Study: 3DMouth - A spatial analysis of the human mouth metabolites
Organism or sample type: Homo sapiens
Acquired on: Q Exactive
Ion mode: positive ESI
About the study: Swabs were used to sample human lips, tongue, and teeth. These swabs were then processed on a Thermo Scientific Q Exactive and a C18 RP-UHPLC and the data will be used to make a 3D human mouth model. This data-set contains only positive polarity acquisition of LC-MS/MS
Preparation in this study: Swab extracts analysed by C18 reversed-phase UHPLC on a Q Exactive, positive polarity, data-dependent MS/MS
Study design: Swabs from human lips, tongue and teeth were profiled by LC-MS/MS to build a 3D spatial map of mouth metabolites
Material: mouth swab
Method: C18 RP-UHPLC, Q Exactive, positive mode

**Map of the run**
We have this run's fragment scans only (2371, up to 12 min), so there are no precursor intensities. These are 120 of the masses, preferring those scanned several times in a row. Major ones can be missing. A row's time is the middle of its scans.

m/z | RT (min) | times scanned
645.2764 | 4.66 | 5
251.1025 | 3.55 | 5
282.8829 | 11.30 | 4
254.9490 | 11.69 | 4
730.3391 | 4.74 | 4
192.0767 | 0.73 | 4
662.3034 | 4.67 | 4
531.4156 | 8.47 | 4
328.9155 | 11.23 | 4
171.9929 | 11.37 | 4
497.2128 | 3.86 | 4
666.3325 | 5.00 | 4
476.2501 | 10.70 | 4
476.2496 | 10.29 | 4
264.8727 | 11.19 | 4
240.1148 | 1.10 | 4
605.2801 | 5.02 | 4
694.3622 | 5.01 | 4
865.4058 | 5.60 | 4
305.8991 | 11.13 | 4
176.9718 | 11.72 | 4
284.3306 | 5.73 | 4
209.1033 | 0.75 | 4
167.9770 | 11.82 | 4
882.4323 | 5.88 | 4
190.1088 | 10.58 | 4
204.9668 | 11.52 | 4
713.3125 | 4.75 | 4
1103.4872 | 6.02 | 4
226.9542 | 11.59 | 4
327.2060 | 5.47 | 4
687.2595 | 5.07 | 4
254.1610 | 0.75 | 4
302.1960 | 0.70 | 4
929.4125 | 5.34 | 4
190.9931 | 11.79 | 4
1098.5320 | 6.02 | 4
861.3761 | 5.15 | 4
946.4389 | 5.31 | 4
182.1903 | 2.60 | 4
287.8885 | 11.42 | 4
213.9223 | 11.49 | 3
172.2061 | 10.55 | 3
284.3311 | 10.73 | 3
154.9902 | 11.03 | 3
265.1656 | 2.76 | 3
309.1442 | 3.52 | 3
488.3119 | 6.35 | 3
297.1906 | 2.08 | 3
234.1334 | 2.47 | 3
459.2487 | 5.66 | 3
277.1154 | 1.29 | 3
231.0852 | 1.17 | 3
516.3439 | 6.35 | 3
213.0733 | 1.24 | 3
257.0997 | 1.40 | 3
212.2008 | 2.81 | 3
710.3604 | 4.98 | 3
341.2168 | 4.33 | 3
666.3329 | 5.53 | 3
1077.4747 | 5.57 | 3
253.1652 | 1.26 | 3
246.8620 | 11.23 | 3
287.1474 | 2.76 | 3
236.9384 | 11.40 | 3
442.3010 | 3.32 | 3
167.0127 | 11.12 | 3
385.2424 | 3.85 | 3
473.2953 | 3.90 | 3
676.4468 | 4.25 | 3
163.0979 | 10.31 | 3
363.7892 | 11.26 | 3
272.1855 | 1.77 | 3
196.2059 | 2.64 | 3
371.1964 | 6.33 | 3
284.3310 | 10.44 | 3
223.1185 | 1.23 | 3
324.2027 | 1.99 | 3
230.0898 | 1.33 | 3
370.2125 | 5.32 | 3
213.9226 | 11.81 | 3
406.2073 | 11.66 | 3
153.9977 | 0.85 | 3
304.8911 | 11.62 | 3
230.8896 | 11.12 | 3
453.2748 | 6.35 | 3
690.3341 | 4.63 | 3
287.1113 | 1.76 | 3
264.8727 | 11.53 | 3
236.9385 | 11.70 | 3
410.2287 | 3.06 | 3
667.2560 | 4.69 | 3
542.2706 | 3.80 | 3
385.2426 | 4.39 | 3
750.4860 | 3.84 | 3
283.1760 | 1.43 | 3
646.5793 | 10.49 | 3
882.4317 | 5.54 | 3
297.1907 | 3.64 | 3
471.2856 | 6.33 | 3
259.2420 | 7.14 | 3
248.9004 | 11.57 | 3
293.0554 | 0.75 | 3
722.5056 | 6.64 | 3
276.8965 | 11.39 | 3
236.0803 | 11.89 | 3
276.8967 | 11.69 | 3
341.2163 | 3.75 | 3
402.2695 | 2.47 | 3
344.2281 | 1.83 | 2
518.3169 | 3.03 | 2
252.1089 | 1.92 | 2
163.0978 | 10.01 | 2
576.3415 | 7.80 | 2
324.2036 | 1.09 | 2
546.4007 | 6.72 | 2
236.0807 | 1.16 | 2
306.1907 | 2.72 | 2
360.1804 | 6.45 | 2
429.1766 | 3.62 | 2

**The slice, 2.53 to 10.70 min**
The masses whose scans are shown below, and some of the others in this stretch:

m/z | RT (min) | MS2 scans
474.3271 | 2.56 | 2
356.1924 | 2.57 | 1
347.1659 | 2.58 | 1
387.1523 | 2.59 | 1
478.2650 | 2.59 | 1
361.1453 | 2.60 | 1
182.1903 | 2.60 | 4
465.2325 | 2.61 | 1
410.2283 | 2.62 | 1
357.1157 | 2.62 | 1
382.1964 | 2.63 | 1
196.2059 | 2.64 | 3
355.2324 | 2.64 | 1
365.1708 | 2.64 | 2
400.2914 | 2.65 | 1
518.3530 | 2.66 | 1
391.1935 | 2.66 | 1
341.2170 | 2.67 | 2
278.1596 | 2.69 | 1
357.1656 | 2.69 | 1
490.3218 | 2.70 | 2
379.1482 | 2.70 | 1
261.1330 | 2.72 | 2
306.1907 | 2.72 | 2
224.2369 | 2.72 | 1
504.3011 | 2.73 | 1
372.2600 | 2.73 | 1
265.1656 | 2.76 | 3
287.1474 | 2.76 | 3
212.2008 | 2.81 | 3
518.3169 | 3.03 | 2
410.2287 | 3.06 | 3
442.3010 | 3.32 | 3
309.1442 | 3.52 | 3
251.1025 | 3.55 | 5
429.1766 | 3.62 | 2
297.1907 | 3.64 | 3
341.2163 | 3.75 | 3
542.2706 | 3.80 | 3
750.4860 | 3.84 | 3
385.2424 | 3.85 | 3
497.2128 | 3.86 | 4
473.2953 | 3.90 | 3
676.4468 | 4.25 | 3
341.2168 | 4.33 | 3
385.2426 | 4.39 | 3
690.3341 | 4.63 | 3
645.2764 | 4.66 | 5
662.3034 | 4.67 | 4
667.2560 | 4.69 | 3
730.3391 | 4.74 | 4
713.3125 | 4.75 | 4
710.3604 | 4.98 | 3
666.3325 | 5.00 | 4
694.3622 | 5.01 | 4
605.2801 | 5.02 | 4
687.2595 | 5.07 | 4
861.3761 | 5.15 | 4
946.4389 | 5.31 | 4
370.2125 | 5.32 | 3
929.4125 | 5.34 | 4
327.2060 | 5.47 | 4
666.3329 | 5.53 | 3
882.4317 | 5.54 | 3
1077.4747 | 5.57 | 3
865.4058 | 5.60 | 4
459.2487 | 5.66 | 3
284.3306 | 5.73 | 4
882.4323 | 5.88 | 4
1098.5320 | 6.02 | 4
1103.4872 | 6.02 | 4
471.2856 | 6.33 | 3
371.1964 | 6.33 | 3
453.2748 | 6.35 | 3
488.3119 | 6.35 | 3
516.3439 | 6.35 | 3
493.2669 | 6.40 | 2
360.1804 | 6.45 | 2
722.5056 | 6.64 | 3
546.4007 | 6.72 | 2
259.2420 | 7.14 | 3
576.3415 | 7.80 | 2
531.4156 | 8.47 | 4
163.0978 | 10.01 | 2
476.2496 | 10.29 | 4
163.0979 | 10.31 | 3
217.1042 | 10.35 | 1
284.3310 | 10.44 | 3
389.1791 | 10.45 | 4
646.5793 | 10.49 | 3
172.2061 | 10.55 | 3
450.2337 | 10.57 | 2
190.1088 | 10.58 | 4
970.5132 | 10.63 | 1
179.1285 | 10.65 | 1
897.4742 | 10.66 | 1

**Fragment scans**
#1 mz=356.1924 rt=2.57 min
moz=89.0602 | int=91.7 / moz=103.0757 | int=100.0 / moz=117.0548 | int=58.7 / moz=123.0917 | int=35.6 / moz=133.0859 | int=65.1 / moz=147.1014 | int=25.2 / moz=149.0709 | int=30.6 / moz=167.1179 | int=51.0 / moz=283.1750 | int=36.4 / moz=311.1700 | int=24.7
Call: Likely formula C14H26O9 ([M+NH4]+, ion C14H30NO9+).
Annotated peaks: 89.0602 C4H9O2+ | 103.0757 C5H11O2+ | 117.0548 C5H9O3+ | 147.1014 C7H15O3+ | 283.1750 C12H27O7+ loss of C2H3NO2 | 311.1700 C13H27O8+ loss of CH3NO

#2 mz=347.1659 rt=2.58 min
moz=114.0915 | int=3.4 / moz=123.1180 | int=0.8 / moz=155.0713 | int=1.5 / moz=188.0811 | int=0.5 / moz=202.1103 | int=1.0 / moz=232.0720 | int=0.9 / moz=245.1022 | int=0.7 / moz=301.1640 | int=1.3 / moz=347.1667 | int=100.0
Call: Tentative composition C14H28NaO8+. Another ion of the same compound would help confirm this.
Annotated peaks: 123.1180 C9H15+ | 301.1640 C13H26NaO6+ loss of CH2O2 | 347.1667 C14H28NaO8+ (precursor)

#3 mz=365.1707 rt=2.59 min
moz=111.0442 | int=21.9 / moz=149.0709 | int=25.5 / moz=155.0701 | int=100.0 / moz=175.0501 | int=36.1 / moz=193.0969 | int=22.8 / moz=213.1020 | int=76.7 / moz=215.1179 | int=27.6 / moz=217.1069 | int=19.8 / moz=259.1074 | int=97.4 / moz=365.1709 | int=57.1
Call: Likely formula C18H24N2O6 ([M+H]+, ion C18H25N2O6+).
Annotated peaks: 111.0442 C6H7O2+ | 149.0709 C8H9N2O+ | 175.0501 C9H7N2O2+ | 193.0969 C10H13N2O2+ | 213.1020 C13H13N2O+ | 215.1179 C13H15N2O+ | 217.1069 C10H17O5+ | 259.1074 C14H15N2O3+ | 365.1709 C18H25N2O6+ (precursor)

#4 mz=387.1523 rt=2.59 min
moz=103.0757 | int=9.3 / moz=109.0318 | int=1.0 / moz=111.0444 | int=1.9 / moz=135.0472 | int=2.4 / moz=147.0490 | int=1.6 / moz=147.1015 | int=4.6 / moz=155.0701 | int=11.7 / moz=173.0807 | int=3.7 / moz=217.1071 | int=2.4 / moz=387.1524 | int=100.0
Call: Comes out with scan 3, and together they fit one molecule, C18H24N2O6, as [M+H]+ there and [M+Na]+ here. So this ion is probably C18H24N2NaO6+.
Annotated peaks: 103.0757 C5H11O2+ | 111.0444 C6H7O2+ | 147.1015 C7H15O3+ | 173.0807 C8H13O4+ | 387.1524 C18H24N2NaO6+ (precursor)

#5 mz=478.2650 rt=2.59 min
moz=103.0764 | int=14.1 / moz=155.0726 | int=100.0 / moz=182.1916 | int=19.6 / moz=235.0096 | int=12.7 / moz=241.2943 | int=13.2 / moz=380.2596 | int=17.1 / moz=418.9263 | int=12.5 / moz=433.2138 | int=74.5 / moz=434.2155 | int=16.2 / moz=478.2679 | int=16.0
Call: Tentative composition C20H41NNaO10+. Another ion of the same compound would help confirm this.

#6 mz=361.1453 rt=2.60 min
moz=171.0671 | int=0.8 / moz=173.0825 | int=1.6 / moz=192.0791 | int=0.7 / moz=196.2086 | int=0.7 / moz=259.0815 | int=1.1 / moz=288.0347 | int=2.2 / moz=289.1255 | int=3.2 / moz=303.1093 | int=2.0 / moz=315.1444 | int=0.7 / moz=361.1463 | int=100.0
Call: Comes out with scan 1, and together they fit one molecule, C14H26O9, as [M+NH4]+ there and [M+Na]+ here. So this ion is probably C14H26NaO9+.
Candidates for C14H26O9 [M+Na]+, with the chance of each: 0.29 O=C(O)CCOCCOCCOCCOCCOCCC(=O)O | 0.71 other
Annotated peaks: 171.0671 C8H11O4+ | 173.0825 C8H13O4+ | 289.1255 C11H22NaO7+ loss of C3H4O2 | 315.1444 C13H24NaO7+ loss of CH2O2 | 361.1463 C14H26NaO9+ (precursor)

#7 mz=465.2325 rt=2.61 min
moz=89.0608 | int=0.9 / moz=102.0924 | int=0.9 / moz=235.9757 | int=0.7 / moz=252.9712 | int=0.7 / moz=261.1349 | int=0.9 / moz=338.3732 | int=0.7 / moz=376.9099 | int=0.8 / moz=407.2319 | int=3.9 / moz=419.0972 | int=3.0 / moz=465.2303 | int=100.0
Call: Composition C19H38NaO11+; not identified further. Another ion of the same compound would help confirm this.

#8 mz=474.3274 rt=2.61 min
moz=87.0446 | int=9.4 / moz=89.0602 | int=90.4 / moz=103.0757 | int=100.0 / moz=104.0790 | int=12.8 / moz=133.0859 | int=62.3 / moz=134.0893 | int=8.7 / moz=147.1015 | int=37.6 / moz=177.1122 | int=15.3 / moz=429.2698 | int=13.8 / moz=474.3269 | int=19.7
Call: Likely formula C21H44O10 ([M+NH4]+, ion C21H48NO10+). Class: Organooxygen compounds. This scan alone may not settle the call.
Annotated peaks: 87.0446 C4H7O2+ | 89.0602 C4H9O2+ | 103.0757 C5H11O2+ | 147.1015 C7H15O3+ | 177.1122 C8H17O4+ | 429.2698 C19H41O10+ loss of C2H7N | 474.3269 C21H48NO10+ (precursor)

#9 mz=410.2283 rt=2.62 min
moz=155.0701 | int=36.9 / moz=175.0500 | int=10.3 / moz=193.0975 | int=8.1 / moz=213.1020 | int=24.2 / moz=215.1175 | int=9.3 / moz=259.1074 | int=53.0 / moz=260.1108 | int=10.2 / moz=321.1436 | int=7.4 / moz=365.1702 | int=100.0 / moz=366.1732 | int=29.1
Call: Tentative composition C20H32N3O6+.
Annotated peaks: 175.0500 C9H7N2O2+ | 193.0975 C10H13N2O2+ | 213.1020 C13H13N2O+ | 215.1175 C13H15N2O+ | 321.1436 C16H21N2O5+ loss of C4H11NO | 365.1702 C18H25N2O6+ loss of C2H7N

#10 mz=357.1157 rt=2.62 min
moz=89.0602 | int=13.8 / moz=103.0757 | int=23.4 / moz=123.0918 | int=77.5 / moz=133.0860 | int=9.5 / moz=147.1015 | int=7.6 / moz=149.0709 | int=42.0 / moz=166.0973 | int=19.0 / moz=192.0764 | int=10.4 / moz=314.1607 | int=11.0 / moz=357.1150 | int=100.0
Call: By mass alone: 89.0602 C4H9O2+. Commonly read as 89.0602 (polyethylene glycol unit), though other structures fit.

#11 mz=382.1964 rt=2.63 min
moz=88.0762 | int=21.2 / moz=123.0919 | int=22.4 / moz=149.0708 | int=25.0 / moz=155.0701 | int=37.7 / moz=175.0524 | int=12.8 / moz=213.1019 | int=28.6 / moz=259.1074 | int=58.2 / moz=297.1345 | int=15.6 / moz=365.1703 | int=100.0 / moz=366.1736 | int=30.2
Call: Elutes with scan 3, and together they fit one molecule, C18H24N2O6, as [M+H]+ there and [M+NH4]+ here. Without that clue: Mass differences fit NH3 to 365.1703. By mass alone: 88.0762 C4H10NO+. Formula candidates: C16H29N3NaO6+, score 0.37.

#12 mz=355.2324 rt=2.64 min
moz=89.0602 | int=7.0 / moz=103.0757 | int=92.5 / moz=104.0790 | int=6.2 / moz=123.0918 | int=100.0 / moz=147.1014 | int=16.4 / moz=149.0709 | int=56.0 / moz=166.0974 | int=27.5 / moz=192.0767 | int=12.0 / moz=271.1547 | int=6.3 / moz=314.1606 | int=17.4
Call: Composition C16H35O8+; not identified further. Much of the strong signal is not assigned to this ion.

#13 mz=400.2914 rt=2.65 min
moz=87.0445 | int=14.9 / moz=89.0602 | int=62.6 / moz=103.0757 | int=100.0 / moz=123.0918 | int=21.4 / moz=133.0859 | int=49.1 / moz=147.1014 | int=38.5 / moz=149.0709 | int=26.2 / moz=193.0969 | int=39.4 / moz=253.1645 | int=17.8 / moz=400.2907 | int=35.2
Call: By mass alone: 89.0602 C4H9O2+, 87.0445 C4H7O2+. Commonly read as 89.0602 (polyethylene glycol unit), though other structures fit.

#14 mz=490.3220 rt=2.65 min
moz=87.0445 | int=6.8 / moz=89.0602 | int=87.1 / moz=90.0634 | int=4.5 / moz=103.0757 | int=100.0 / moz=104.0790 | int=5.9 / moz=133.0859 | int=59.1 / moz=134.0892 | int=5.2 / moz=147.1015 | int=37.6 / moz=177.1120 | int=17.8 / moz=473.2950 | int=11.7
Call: Likely COCCOCCOCCOCCOCCOCCOCCOCCOCCOCCO (C21H44O11, [M+NH4]+). Class: Organooxygen compounds.
Candidates for C21H44O11 [M+NH4]+, with the chance of each: 0.75 COCCOCCOCCOCCOCCOCCOCCOCCOCCOCCO | 0.25 other
Annotated peaks: 87.0445 C4H7O2+ | 89.0602 C4H9O2+ | 103.0757 C5H11O2+ | 147.1015 C7H15O3+ | 177.1120 C8H17O4+ | 473.2950 C21H45O11+ loss of NH3

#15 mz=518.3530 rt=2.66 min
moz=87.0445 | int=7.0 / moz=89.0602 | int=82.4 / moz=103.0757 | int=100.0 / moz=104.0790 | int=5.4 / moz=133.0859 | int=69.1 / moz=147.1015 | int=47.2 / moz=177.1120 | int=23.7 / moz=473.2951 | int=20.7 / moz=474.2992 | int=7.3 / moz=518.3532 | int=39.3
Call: Mass differences fit C2H7N to 473.2951. By mass alone: 89.0602 C4H9O2+, 87.0445 C4H7O2+. Commonly read as 89.0602 (polyethylene glycol unit), though other structures fit.

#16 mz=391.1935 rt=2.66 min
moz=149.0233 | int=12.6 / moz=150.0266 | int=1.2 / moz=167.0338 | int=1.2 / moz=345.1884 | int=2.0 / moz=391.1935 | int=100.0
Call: Likely formula C16H32O9 ([M+Na]+, ion C16H32NaO9+). Class: Carboxylic acids and derivatives. Another ion of the same compound would help confirm this.
Annotated peaks: 149.0233 C8H5O3+ | 167.0338 C8H7O4+ | 345.1884 C15H30NaO7+ loss of CH2O2 | 391.1935 C16H32NaO9+ (precursor)

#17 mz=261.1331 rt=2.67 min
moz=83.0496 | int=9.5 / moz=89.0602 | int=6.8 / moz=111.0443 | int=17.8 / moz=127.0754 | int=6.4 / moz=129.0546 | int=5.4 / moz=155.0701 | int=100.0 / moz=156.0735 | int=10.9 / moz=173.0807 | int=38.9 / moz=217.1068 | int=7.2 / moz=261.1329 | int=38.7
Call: Reads as magnesium adduct ion (MgC12H19N3O2+).

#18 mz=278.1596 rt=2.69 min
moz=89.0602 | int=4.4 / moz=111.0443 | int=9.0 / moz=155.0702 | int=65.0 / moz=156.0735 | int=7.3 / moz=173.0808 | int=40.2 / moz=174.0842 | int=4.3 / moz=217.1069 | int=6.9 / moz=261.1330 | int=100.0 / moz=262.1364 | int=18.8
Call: [M+NH4]+ of C12H20O6; best candidate, uncertain: 1,4,7,10-tetraoxacyclohexadecane-11,16-dione, O=C1CCCCC(=O)OCCOCCOCCO1.
Candidates for C12H20O6 [M+NH4]+, with the chance of each: 0.61 1,4,7,10-tetraoxacyclohexadecane-11,16-dione, O=C1CCCCC(=O)OCCOCCOCCO1 | 0.39 other
Annotated peaks: 89.0602 C4H9O2+ | 111.0443 C6H7O2+ | 173.0808 C8H13O4+ | 217.1069 C10H17O5+ loss of C2H7NO | 261.1330 C12H21O6+ loss of NH3

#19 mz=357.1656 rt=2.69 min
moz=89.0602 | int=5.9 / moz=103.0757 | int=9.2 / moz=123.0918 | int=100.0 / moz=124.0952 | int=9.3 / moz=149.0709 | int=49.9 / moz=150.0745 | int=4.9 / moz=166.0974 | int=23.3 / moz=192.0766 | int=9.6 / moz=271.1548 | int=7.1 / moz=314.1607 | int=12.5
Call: Tentative composition C17H21N6O3+.
Annotated peaks: 103.0757 C5H11O2+ | 123.0918 C7H11N2+ | 149.0709 C8H9N2O+ | 166.0974 C8H12N3O+ | 192.0766 C9H10N3O2+ | 314.1607 C16H20N5O2+ loss of HNCO

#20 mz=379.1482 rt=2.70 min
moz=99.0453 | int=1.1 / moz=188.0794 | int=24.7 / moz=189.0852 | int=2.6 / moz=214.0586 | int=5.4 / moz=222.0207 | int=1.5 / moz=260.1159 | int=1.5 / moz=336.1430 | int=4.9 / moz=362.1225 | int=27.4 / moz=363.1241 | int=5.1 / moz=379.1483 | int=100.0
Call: Tentative composition C17H20N6NaO3+.
Annotated peaks: 99.0453 C5H7O2+ | 214.0586 C9H9N3NaO2+ | 336.1430 C16H19N5NaO2+ loss of HNCO | 362.1225 C17H17N5NaO3+ loss of NH3 | 379.1483 C17H20N6NaO3+ (precursor)

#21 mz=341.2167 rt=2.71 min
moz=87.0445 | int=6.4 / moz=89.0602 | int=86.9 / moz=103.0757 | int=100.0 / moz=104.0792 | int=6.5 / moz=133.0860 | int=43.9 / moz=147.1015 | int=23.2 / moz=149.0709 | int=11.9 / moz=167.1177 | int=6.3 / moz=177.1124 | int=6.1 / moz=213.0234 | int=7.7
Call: [M+H]+ of C15H32O8; a weak lead is COCCOCCOCCOCCOCCOCCOCCO or something close to it. Class: Organooxygen compounds.
Candidates for C15H32O8 [M+H]+, with the chance of each: 0.40 COCCOCCOCCOCCOCCOCCOCCO | 0.60 other
Annotated peaks: 87.0445 C4H7O2+ | 89.0602 C4H9O2+ | 103.0757 C5H11O2+ | 147.1015 C7H15O3+ | 177.1124 C8H17O4+

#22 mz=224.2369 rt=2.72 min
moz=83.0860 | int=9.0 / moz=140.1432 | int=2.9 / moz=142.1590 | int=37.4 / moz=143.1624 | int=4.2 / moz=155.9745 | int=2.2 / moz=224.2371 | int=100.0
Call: Likely formula C15H29N ([M+H]+, ion C15H30N+). Class: Organonitrogen compounds.
Annotated peaks: 83.0860 C6H11+ | 140.1432 C9H18N+ loss of C6H12 | 142.1590 C9H20N+ loss of C6H10 | 224.2371 C15H30N+ (precursor)

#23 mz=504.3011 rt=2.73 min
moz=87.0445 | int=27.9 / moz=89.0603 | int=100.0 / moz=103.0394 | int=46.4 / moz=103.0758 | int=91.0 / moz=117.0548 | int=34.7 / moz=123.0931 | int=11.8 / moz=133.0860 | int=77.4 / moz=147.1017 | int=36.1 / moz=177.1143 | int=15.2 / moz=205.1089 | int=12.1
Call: Likely formula C21H42O12 ([M+NH4]+, ion C21H46NO12+). Class: Carboxylic acids and derivatives.
Candidates for C21H42O12 [M+NH4]+, with the chance of each: 0.21 COC(=O)COCCOCCOCCOCCOCCOCCOCCOCCOCCO | 0.79 other
Annotated peaks: 87.0445 C4H7O2+ | 89.0603 C4H9O2+ | 103.0394 C4H7O3+ | 103.0758 C5H11O2+ | 117.0548 C5H9O3+ | 147.1017 C7H15O3+ | 177.1143 C8H17O4+ | 205.1089 C9H17O5+

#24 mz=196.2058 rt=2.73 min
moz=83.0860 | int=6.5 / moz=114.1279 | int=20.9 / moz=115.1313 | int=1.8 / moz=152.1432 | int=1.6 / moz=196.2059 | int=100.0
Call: Likely N,N-Dicyclohexylmethylamine, CN(C1CCCCC1)C1CCCCC1 (C13H25N, [M+H]+). Class: Organonitrogen compounds.
Candidates for C13H25N [M+H]+, with the chance of each: 0.88 N,N-Dicyclohexylmethylamine, CN(C1CCCCC1)C1CCCCC1 | 0.05 N-hept-6-enylcyclohexanamine, C=CCCCCCNC1CCCCC1 | 0.07 other
Annotated peaks: 83.0860 C6H11+ | 114.1279 C7H16N+ loss of C6H10 | 152.1432 C10H18N+ loss of C3H8 | 196.2059 C13H26N+ (precursor)

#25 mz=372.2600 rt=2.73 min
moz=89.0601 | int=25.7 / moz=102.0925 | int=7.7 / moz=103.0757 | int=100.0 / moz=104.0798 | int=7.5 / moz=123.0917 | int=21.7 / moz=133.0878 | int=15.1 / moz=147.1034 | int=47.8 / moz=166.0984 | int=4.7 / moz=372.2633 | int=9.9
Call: Likely COCCOCCOCCOCCOCCOCCOCCOC (C16H34O8, [M+NH4]+). Class: Organooxygen compounds.
Candidates for C16H34O8 [M+NH4]+, with the chance of each: 0.77 COCCOCCOCCOCCOCCOCCOCCOC | 0.23 other
Annotated peaks: 89.0601 C4H9O2+ | 103.0757 C5H11O2+ | 147.1034 C7H15O3+ | 372.2633 C16H38NO8+ (precursor)

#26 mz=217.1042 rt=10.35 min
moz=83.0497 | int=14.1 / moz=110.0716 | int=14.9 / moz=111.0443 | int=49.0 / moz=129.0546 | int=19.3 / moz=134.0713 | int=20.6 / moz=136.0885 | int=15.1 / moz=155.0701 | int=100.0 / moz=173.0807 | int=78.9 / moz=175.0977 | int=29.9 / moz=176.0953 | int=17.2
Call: Formula candidates: C9H14N4NaO+, score 0.19. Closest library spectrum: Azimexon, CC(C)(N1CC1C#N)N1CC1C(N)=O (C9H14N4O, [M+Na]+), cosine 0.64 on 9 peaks; too weak to name it.

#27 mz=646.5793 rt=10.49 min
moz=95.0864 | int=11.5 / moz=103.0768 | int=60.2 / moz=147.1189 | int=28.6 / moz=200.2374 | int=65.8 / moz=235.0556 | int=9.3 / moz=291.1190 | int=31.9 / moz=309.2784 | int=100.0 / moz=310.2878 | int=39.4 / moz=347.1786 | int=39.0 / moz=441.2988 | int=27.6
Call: Tentative composition C41H76NO4+. This scan alone may not settle the call.
Annotated peaks: 95.0864 C7H11+ | 103.0768 C5H11O2+ | 147.1189 C11H15+ | 200.2374 C13H30N+ | 309.2784 C20H37O2+

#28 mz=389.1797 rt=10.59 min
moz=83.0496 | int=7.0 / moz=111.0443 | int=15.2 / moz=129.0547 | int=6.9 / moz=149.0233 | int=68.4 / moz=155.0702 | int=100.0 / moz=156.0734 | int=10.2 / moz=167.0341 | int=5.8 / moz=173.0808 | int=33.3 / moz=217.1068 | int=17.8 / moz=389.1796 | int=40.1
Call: [M+H]+ of C18H28O9; best candidate, uncertain: 1,4,7,14,17-pentaoxacyclotricosane-8,13,18,23-tetrone, O=C1CCCCC(=O)OCCOC(=O)CCCCC(=O)OCCOCCO1.
Candidates for C18H28O9 [M+H]+, with the chance of each: 0.65 1,4,7,14,17-pentaoxacyclotricosane-8,13,18,23-tetrone, O=C1CCCCC(=O)OCCOC(=O)CCCCC(=O)OCCOCCO1 | 0.35 other
Annotated peaks: 83.0496 C5H7O+ | 111.0443 C6H7O2+ | 129.0547 C6H9O3+ | 149.0233 C8H5O3+ | 167.0341 C8H7O4+ | 173.0808 C8H13O4+ | 217.1068 C10H17O5+ | 389.1796 C18H29O9+ (precursor)

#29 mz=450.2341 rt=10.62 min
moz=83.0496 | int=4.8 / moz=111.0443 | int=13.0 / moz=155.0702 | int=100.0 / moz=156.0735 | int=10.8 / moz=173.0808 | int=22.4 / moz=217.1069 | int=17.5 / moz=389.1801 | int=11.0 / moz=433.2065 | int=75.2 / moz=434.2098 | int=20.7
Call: Likely 1,4,7,14,17,20-hexaoxacyclohexacosane-8,13,21,26-tetrone, O=C1CCCCC(=O)OCCOCCOC(=O)CCCCC(=O)OCCOCCO1 (C20H32O10, [M+NH4]+). Class: Carboxylic acids and derivatives.
Candidates for C20H32O10 [M+NH4]+, with the chance of each: 0.74 1,4,7,14,17,20-hexaoxacyclohexacosane-8,13,21,26-tetrone, O=C1CCCCC(=O)OCCOCCOC(=O)CCCCC(=O)OCCOCCO1 | 0.26 other
Annotated peaks: 83.0496 C5H7O+ | 111.0443 C6H7O2+ | 173.0808 C8H13O4+ | 217.1069 C10H17O5+ | 389.1801 C18H29O9+ loss of C2H7NO | 433.2065 C20H33O10+ loss of NH3

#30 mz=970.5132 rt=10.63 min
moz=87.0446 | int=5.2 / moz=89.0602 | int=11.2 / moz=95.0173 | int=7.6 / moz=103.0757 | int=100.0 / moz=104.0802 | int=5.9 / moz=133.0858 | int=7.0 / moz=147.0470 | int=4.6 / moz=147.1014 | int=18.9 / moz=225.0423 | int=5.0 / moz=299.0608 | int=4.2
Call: By mass alone: 89.0602 C4H9O2+, 87.0446 C4H7O2+.

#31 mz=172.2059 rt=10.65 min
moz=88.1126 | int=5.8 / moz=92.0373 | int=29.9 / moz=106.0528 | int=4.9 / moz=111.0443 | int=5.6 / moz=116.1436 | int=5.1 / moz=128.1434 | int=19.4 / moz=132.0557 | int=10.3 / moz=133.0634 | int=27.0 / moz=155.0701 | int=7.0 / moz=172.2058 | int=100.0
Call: Tentative composition C11H26N+. This scan alone may not settle the call.

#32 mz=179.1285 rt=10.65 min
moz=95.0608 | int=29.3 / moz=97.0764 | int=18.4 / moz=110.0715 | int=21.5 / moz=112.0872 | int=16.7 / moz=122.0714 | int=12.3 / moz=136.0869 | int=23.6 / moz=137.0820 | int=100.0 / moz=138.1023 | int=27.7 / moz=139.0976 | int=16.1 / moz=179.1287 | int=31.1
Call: Composition C9H15N4+; not identified further. This scan alone may not settle the call.
Annotated peaks: 95.0608 C5H7N2+ loss of C4H8N2 | 97.0764 C5H9N2+ loss of C4H6N2 | 110.0715 C5H8N3+ loss of C4H7N | 112.0872 C5H10N3+ loss of C4H5N | 122.0714 C6H8N3+ loss of C3H7N | 136.0869 C7H10N3+ loss of C2H5N | 137.0820 C6H9N4+ loss of C3H6 | 138.1023 C7H12N3+ loss of C2H3N | 139.0976 C6H11N4+ loss of C3H4 | 179.1287 C9H15N4+ (precursor)

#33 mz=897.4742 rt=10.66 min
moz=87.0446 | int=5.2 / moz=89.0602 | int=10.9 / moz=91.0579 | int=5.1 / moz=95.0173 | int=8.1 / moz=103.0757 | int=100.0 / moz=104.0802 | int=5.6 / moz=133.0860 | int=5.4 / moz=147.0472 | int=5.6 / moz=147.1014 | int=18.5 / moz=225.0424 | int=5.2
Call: By mass alone: 89.0602 C4H9O2+, 87.0446 C4H7O2+.

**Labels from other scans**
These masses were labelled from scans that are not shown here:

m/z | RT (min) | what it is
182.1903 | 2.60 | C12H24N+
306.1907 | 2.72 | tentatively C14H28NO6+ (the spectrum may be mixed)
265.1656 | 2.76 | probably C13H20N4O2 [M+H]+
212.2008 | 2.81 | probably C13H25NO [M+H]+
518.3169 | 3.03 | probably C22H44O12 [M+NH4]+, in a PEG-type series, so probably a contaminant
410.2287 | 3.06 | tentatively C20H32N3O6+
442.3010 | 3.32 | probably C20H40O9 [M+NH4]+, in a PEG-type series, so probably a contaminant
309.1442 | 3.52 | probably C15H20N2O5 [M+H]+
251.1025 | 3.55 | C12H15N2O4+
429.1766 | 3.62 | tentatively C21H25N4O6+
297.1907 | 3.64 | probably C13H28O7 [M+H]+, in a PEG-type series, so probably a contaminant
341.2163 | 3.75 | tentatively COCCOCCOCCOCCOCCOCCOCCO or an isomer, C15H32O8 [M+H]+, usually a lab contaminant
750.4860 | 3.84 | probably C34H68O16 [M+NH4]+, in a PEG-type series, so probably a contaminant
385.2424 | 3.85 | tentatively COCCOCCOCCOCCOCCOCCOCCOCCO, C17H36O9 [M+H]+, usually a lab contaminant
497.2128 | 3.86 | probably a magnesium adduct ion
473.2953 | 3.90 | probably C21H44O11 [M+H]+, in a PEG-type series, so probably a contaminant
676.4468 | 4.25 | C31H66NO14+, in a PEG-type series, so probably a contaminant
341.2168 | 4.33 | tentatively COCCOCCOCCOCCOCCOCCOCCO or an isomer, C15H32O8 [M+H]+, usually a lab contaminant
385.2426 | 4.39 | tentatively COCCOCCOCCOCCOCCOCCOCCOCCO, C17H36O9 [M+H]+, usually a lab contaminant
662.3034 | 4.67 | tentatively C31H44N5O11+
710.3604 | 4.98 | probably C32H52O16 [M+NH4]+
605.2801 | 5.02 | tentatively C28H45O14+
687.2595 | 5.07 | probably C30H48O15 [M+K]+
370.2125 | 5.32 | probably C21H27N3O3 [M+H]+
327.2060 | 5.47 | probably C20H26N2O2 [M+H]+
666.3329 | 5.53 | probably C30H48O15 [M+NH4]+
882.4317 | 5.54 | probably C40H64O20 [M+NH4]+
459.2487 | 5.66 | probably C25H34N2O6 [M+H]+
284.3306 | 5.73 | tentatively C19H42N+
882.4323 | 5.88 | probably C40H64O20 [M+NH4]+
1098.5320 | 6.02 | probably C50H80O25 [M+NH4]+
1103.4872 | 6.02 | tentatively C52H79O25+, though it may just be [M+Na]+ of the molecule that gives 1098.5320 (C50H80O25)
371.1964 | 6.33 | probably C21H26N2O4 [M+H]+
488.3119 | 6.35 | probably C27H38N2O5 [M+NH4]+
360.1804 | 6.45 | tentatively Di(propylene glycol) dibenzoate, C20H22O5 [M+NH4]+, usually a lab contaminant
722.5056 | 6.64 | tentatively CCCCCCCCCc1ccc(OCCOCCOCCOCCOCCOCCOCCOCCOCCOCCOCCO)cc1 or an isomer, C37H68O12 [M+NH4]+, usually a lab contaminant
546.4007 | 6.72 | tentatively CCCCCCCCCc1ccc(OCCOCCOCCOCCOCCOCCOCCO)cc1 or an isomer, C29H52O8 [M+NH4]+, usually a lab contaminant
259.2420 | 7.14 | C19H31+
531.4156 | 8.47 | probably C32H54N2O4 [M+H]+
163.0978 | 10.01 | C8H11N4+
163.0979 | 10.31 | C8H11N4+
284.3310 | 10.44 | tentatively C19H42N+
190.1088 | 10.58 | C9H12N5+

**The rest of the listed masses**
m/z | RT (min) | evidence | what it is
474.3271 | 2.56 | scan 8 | probably C21H44O10 [M+NH4]+, in a PEG-type series, so probably a contaminant
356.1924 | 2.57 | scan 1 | probably C14H26O9 [M+NH4]+
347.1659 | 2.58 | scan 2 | tentatively C14H28NaO8+
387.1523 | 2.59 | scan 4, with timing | probably [M+Na]+ of the molecule that gives 365.1708 (C18H24N2O6)
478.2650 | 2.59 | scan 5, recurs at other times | tentatively C20H41NNaO10+ (perhaps background, or a peak's tail)
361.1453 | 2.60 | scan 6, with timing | probably [M+Na]+ of the molecule that gives 356.1924 (C14H26O9)
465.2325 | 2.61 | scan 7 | probably C19H38NaO11+
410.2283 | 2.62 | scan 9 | tentatively C20H32N3O6+
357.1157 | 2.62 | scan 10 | unknown
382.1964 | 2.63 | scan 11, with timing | probably [M+NH4]+ of the molecule that gives 365.1708 (C18H24N2O6)
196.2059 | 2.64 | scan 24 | likely N,N-Dicyclohexylmethylamine, C13H25N [M+H]+, usually a lab contaminant
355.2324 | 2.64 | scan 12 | probably C16H35O8+ (the spectrum may be mixed)
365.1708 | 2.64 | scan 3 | probably C18H24N2O6 [M+H]+
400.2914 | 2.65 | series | probably an ethoxylated polymer, one of a series with steps of C2H4O
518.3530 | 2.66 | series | probably an ethoxylated polymer, one of a series with steps of C2H4O
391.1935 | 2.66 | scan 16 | probably C16H32O9 [M+Na]+
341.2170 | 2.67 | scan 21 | tentatively COCCOCCOCCOCCOCCOCCOCCO or an isomer, C15H32O8 [M+H]+, usually a lab contaminant
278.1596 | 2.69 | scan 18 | tentatively 1,4,7,10-tetraoxacyclohexadecane-11,16-dione, C12H20O6 [M+NH4]+, usually a lab contaminant
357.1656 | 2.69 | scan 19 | tentatively C17H21N6O3+
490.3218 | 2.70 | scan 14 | likely COCCOCCOCCOCCOCCOCCOCCOCCOCCOCCO, C21H44O11 [M+NH4]+, usually a lab contaminant
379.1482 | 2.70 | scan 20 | tentatively C17H20N6NaO3+
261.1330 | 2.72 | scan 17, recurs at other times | probably a magnesium adduct ion (perhaps background, or a peak's tail)
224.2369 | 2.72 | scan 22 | probably C15H29N [M+H]+
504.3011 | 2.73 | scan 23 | probably C21H42O12 [M+NH4]+
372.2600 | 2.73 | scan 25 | likely COCCOCCOCCOCCOCCOCCOCCOC, C16H34O8 [M+NH4]+, usually a lab contaminant
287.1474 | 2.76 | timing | probably [M+Na]+ of the molecule that gives 265.1656 (C13H20N4O2)
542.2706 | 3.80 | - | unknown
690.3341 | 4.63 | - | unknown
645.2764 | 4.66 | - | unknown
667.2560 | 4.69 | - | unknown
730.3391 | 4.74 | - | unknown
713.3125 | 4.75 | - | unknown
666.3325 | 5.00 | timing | probably [M+NH4]+ of the molecule that gives 687.2595 (C30H48O15)
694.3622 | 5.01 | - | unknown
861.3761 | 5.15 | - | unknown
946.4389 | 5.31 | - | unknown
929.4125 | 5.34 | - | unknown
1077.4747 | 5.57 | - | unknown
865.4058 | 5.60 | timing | probably [M+H]+ of the molecule that gives 882.4317 (C40H64O20)
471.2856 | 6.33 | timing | probably [M+H]+ of the molecule that gives 488.3119 (C27H38N2O5)
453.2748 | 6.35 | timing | probably [M+H-H2O]+ of the molecule that gives 488.3119 (C27H38N2O5)
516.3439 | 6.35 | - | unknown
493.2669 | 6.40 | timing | probably [M+Na]+ of the molecule that gives 488.3119 (C27H38N2O5)
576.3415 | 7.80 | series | probably an ethoxylated polymer, one of a series with steps of C2H4O
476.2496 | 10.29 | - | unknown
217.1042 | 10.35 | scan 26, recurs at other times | unknown (perhaps background, or a peak's tail)
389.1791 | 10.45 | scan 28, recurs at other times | tentatively 1,4,7,14,17-pentaoxacyclotricosane-8,13,18,23-tetrone, C18H28O9 [M+H]+, usually a lab contaminant (perhaps background, or a peak's tail)
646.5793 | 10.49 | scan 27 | tentatively C41H76NO4+
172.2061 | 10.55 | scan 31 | tentatively C11H26N+
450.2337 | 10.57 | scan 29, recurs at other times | likely 1,4,7,14,17,20-hexaoxacyclohexacosane-8,13,21,26-tetrone, C20H32O10 [M+NH4]+, usually a lab contaminant (perhaps background, or a peak's tail)
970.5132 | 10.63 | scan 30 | unknown
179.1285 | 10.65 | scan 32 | probably C9H15N4+
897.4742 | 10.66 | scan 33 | unknown

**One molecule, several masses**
- At 2.57 min, 2 masses probably come from one molecule, C14H26O9: 356.1924 [M+NH4]+ and 361.1453 [M+Na]+.
- At 2.64 min, 3 masses probably come from one molecule, C18H24N2O6: 365.1708 [M+H]+, 387.1523 [M+Na]+ and 382.1964 [M+NH4]+.
- At 2.76 min, 2 masses probably come from one molecule, C13H20N4O2: 265.1656 [M+H]+ and 287.1474 [M+Na]+.
- At 5.07 min, 2 masses probably come from one molecule, C30H48O15: 687.2595 [M+K]+ and 666.3325 [M+NH4]+.
- At 5.54 min, 2 masses probably come from one molecule, C40H64O20: 882.4317 [M+NH4]+ and 865.4058 [M+H]+.
- At 6.35 min, 4 masses probably come from one molecule, C27H38N2O5: 488.3119 [M+NH4]+, 471.2856 [M+H]+, 493.2669 [M+Na]+ and 453.2748 [M+H-H2O]+.